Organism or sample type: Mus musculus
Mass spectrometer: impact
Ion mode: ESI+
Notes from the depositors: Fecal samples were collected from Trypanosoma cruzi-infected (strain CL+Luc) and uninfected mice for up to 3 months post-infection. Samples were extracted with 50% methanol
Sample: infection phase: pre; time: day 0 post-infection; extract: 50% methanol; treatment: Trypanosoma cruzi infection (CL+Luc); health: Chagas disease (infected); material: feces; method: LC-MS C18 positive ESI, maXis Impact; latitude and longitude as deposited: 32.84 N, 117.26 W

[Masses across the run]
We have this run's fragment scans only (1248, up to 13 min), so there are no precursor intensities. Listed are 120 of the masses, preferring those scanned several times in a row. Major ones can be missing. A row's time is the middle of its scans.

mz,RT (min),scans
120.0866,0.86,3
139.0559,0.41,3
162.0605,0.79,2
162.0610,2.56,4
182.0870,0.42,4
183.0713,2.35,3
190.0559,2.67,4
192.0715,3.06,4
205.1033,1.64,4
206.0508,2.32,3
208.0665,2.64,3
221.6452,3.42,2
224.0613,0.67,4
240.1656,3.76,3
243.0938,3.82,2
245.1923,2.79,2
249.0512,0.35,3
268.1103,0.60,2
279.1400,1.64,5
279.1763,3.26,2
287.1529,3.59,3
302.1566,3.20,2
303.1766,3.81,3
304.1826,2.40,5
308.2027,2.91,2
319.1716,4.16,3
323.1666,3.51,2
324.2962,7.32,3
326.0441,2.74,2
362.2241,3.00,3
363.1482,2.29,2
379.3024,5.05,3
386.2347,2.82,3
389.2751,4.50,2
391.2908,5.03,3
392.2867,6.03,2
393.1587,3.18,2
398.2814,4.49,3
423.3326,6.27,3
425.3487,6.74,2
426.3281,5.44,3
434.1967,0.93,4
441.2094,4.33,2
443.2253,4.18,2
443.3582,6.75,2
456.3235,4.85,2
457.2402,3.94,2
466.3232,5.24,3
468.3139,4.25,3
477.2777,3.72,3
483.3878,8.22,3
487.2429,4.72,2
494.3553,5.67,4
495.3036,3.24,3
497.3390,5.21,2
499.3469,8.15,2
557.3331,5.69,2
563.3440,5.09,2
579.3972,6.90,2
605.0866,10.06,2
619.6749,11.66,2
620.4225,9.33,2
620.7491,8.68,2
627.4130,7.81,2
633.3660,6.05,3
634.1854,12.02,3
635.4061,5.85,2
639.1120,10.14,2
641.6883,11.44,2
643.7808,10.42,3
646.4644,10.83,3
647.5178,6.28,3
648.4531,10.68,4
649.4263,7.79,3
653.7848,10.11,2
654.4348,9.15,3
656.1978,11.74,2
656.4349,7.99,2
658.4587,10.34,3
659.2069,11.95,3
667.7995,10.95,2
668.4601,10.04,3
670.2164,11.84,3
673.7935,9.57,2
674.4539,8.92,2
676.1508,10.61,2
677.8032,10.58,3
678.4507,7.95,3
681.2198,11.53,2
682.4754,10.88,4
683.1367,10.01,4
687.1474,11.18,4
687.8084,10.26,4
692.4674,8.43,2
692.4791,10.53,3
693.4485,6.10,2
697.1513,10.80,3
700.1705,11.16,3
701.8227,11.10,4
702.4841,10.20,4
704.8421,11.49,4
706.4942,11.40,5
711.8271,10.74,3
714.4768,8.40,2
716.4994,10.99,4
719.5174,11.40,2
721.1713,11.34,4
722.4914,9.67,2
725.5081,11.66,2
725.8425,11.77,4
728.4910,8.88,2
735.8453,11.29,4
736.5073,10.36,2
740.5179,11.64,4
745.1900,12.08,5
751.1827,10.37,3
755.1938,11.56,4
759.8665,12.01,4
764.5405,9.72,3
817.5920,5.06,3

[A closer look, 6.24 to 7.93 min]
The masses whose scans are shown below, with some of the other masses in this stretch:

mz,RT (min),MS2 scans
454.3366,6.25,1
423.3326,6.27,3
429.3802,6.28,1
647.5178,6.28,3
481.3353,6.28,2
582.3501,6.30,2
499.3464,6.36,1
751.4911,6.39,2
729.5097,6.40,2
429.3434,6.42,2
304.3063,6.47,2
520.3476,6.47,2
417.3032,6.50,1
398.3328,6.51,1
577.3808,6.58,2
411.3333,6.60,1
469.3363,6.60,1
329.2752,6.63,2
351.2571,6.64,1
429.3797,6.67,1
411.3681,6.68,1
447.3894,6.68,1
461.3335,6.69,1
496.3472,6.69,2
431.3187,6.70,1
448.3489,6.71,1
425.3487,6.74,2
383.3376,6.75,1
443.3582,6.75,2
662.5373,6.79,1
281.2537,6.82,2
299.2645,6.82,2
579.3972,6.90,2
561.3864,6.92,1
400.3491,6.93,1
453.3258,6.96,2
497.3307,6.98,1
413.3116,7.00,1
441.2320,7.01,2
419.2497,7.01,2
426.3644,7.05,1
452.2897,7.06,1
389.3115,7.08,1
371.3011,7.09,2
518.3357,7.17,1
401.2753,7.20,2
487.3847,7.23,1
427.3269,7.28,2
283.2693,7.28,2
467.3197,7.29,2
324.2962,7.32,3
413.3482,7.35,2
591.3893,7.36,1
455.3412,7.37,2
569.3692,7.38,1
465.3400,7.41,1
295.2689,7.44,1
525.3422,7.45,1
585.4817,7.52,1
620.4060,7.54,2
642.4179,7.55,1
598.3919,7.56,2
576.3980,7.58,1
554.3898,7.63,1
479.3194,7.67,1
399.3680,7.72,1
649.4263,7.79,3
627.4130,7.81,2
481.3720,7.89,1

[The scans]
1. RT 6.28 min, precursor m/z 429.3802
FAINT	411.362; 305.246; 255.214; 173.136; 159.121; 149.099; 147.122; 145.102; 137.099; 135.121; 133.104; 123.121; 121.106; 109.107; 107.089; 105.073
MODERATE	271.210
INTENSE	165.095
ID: Fragments with one fitting formula: 145.102 C11H13+.

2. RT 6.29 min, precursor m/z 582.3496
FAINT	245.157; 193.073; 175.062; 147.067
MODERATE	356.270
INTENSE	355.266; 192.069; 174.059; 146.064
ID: Tentative composition C34H48NO7+. This scan alone may not settle the call. Much of the strong signal is not assigned to this ion.

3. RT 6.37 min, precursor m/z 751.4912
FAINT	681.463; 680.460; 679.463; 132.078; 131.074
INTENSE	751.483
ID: Tentative composition C36H72NaO14+. This ion alone may not settle the call. Estimated probability 0.71.

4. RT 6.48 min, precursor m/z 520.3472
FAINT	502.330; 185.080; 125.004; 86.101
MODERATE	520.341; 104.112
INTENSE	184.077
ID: C26H51NO7P+; most likely C26H50NO7P as [M+H]+. No structure assigned. Estimated probability 0.98. Class: Glycerophospholipids.
Assigned peaks: 184.077: C12H10NO+; 502.330: C26H49NO6P+ (H2O lost); 520.341: precursor

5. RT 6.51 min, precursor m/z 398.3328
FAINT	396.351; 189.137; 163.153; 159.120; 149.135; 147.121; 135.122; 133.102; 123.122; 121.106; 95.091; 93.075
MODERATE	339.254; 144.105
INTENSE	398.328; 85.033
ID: Tentative composition C23H44NO4+. Much of the strong signal is not assigned to this ion.

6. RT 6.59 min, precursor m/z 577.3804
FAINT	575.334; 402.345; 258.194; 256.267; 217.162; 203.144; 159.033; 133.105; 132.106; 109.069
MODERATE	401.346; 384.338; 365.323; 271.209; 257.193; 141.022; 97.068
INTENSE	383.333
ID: Tentative composition C33H53O8+. This scan alone may not settle the call. Estimated probability 0.73.
Assigned peaks: 203.144: C14H19O+; 257.193: C18H25O+; 271.209: C19H27O+; 365.323: C27H41+; 383.333: C27H43O+ (C6H10O7 lost); 401.346: C27H45O2+ (C6H8O6 lost)

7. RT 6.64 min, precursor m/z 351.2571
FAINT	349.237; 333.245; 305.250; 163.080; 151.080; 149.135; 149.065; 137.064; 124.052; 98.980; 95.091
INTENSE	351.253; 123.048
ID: Candidate ion formulas, none certain: C18H39O4S+, score 0.17.

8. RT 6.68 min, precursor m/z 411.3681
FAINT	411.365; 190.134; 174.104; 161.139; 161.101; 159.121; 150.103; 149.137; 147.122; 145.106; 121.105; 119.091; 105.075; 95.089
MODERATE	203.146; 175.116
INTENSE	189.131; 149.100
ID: Candidate ion formulas, none certain: C26H51OS+, score 0.13.

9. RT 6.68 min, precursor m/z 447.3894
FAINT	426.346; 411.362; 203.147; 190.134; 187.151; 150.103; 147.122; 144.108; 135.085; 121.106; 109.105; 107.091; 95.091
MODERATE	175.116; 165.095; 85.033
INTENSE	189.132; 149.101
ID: Tentative composition C29H51O3+. This ion alone may not settle the call. Much of the strong signal is not assigned to this ion.

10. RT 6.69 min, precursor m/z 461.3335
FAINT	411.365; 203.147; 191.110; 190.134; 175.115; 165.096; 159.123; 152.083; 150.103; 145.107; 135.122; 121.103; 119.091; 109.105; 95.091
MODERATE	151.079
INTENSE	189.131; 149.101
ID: Fragments with one fitting formula: 121.103 C9H13+. Candidate ion formulas, none certain: C25H49O5S+, score 0.10.

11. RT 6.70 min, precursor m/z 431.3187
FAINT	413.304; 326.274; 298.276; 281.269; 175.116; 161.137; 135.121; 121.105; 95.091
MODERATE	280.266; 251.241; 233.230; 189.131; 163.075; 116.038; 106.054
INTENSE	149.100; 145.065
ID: Tentative composition C27H43O4+. This ion alone may not settle the call. Much of the strong signal is not assigned to this ion.

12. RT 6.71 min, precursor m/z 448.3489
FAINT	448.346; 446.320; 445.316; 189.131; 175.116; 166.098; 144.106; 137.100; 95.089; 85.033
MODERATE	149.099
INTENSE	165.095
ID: Tentative composition C27H46NO4+. This scan alone may not settle the call. Much of the strong signal is not assigned to this ion.

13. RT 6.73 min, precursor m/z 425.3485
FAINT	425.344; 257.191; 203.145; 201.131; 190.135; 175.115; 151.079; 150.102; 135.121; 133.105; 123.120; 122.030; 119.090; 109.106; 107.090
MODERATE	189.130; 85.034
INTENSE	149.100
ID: Tentative composition C25H46NO4+. The selected precursor is its M+1 isotope peak.

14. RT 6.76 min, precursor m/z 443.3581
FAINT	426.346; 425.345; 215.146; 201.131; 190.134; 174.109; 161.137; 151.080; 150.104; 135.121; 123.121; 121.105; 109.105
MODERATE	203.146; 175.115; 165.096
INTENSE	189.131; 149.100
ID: Tentative composition C29H47O3+. This scan alone may not settle the call. Much of the strong signal is not assigned to this ion.

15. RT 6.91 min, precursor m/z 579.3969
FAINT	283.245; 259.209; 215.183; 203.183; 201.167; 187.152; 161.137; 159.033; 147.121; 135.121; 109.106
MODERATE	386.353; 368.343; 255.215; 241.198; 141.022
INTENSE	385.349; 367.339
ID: Tentative composition C33H55O8+. This scan alone may not settle the call. Estimated probability 0.75.
Assigned peaks: 241.198: C18H25+; 255.215: C19H27+; 259.209: C18H27O+; 283.245: C21H31+; 367.339: C27H43+; 385.349: C27H45O+ (C6H10O7 lost)

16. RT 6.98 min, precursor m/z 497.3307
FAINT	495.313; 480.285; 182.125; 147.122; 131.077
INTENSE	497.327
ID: Tentative composition C29H46NaO5+. This scan alone may not settle the call.

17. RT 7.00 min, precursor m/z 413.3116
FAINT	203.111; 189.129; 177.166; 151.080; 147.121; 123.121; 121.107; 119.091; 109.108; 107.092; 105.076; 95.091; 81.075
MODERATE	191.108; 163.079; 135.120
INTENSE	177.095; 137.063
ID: Candidate ion formulas, none certain: C24H45O3S+, score 0.10.

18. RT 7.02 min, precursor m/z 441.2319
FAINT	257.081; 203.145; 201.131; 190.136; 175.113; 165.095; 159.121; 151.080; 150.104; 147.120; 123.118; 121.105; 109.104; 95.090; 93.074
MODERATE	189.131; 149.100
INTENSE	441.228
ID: Fragments with one fitting formula: 123.118 C9H15+. Candidate ion formulas, none certain: C23H37O6S+, score 0.18.

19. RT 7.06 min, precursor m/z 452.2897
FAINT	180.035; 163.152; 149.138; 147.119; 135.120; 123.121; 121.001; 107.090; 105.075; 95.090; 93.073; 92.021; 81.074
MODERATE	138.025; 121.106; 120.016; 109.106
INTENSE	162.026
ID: Tentative composition C25H42NO4S+. This scan alone may not settle the call. Much of the strong signal is not assigned to this ion.

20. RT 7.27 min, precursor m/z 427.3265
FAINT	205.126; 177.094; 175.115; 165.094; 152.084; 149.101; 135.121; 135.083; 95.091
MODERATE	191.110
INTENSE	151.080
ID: Tentative composition C28H43O3+. Much of the strong signal is not assigned to this ion.

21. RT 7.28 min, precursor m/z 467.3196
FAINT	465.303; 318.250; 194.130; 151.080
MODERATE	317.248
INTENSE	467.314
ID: Tentative composition C28H44NaO4+. This scan alone may not settle the call. Estimated probability 0.61.

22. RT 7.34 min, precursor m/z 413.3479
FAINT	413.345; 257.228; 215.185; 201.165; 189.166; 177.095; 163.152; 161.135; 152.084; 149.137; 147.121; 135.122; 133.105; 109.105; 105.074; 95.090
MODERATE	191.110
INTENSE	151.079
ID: Tentative composition C22H45N4O3+. The call may need more than this one scan. Much of the strong signal is not assigned to this ion.

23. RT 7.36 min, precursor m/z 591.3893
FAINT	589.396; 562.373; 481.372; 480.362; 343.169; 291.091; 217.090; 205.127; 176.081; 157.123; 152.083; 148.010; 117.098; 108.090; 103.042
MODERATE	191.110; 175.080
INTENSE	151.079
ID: Composition C34H55O8+; not identified further. This scan alone may not settle the call.

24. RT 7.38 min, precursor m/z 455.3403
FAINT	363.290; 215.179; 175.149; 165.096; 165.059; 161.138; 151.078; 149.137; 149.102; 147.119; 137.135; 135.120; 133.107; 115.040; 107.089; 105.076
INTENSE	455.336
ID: Tentative composition C24H48NaO6+. This scan alone may not settle the call.

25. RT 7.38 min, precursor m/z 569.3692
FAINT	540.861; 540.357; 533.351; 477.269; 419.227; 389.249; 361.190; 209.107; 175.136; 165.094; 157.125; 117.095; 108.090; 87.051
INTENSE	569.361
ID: Losses from the precursor: 2 H2O to 533.351. Fragments with one fitting formula: 157.125 C9H17O2+.

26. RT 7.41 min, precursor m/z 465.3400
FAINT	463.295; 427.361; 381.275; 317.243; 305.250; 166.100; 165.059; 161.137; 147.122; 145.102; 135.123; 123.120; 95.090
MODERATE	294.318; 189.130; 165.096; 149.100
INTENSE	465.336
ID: Tentative composition C29H46NaO3+. This ion alone may not settle the call.

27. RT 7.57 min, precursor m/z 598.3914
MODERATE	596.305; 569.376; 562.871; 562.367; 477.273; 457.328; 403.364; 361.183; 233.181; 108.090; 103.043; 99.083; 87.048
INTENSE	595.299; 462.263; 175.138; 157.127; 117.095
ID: Losses from the precursor: 2 H2O to 562.367. Fragments with one fitting formula: 99.083 C6H11O+.

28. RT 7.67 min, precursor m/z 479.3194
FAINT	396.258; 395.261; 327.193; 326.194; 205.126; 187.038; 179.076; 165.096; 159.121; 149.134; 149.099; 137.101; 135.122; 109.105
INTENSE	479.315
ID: C29H44NaO4+; most likely C29H44O4 as [M+Na]+. No structure assigned. Estimated probability 0.75.
Chance of each structure for C29H44O4 [M+Na]+: CC(C)=CC(O)C(O)C(C)=CCCC(C)=CCCC1(C)CCc2c(C)c(O)c(C)c(C)c2O1 (in silico) 8%; CC(=CCCC(C)=CCCC1(C)CCc2c(C)c(O)c(C)c(C)c2O1)CCC=C(CO)CO 4%; other 88%
Assigned peaks: 149.134: C11H17+; 187.038: C9H8NaO3+; 327.193: C19H28NaO3+ (C10H16O lost); 479.315: precursor

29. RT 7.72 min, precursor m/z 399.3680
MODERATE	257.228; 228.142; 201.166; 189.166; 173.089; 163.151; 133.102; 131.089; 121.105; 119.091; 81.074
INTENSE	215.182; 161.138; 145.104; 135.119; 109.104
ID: Tentative composition C28H47O+. This scan alone may not settle the call.

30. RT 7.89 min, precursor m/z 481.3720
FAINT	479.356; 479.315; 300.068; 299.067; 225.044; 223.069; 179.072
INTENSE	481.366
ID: Reads as siloxane background ion. Estimated probability 0.95.

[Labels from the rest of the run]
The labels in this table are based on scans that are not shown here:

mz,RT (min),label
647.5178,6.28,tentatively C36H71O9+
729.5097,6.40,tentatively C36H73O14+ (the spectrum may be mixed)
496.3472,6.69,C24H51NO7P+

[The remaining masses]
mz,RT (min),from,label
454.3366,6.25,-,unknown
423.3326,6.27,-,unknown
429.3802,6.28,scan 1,unknown
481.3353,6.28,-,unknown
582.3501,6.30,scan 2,tentatively C34H48NO7+ (the spectrum may be mixed)
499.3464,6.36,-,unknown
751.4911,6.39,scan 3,tentatively C36H72NaO14+
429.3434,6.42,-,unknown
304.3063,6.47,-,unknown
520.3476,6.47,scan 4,probably C26H50NO7P [M+H]+
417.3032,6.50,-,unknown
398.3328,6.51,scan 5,tentatively C23H44NO4+ (the spectrum may be mixed)
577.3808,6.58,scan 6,tentatively C33H53O8+
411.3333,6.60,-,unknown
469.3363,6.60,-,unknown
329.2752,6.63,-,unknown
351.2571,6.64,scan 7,unknown
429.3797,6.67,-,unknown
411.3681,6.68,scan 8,unknown
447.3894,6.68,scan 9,tentatively C29H51O3+ (the spectrum may be mixed)
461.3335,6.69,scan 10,unknown
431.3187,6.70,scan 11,tentatively C27H43O4+ (the spectrum may be mixed)
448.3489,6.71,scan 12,tentatively C27H46NO4+ (the spectrum may be mixed)
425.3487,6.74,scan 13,perhaps an isotope peak of C25H46NO4+
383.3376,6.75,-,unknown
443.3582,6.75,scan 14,tentatively C29H47O3+ (the spectrum may be mixed)
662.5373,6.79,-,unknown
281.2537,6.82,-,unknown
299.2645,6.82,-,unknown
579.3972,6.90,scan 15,tentatively C33H55O8+
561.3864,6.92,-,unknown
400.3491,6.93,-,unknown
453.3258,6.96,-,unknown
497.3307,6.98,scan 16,tentatively C29H46NaO5+
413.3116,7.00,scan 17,unknown
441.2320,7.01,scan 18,unknown
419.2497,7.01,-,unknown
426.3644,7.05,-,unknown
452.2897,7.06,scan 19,tentatively C25H42NO4S+ (the spectrum may be mixed)
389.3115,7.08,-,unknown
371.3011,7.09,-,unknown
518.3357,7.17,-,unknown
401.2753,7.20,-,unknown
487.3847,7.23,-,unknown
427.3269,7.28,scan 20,tentatively C28H43O3+ (the spectrum may be mixed)
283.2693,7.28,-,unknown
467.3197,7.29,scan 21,tentatively C28H44NaO4+
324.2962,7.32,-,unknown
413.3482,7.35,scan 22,tentatively C22H45N4O3+ (the spectrum may be mixed)
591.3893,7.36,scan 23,probably C34H55O8+
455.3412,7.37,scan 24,tentatively C24H48NaO6+
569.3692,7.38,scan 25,unknown
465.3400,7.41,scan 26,tentatively C29H46NaO3+
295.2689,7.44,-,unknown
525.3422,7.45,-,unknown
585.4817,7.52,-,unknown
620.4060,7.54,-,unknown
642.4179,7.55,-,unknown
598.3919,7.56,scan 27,unknown
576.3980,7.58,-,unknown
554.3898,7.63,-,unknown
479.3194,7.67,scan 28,probably C29H44O4 [M+Na]+
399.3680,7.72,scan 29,tentatively C28H47O+
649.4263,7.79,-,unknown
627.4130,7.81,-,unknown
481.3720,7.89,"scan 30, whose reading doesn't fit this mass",unknown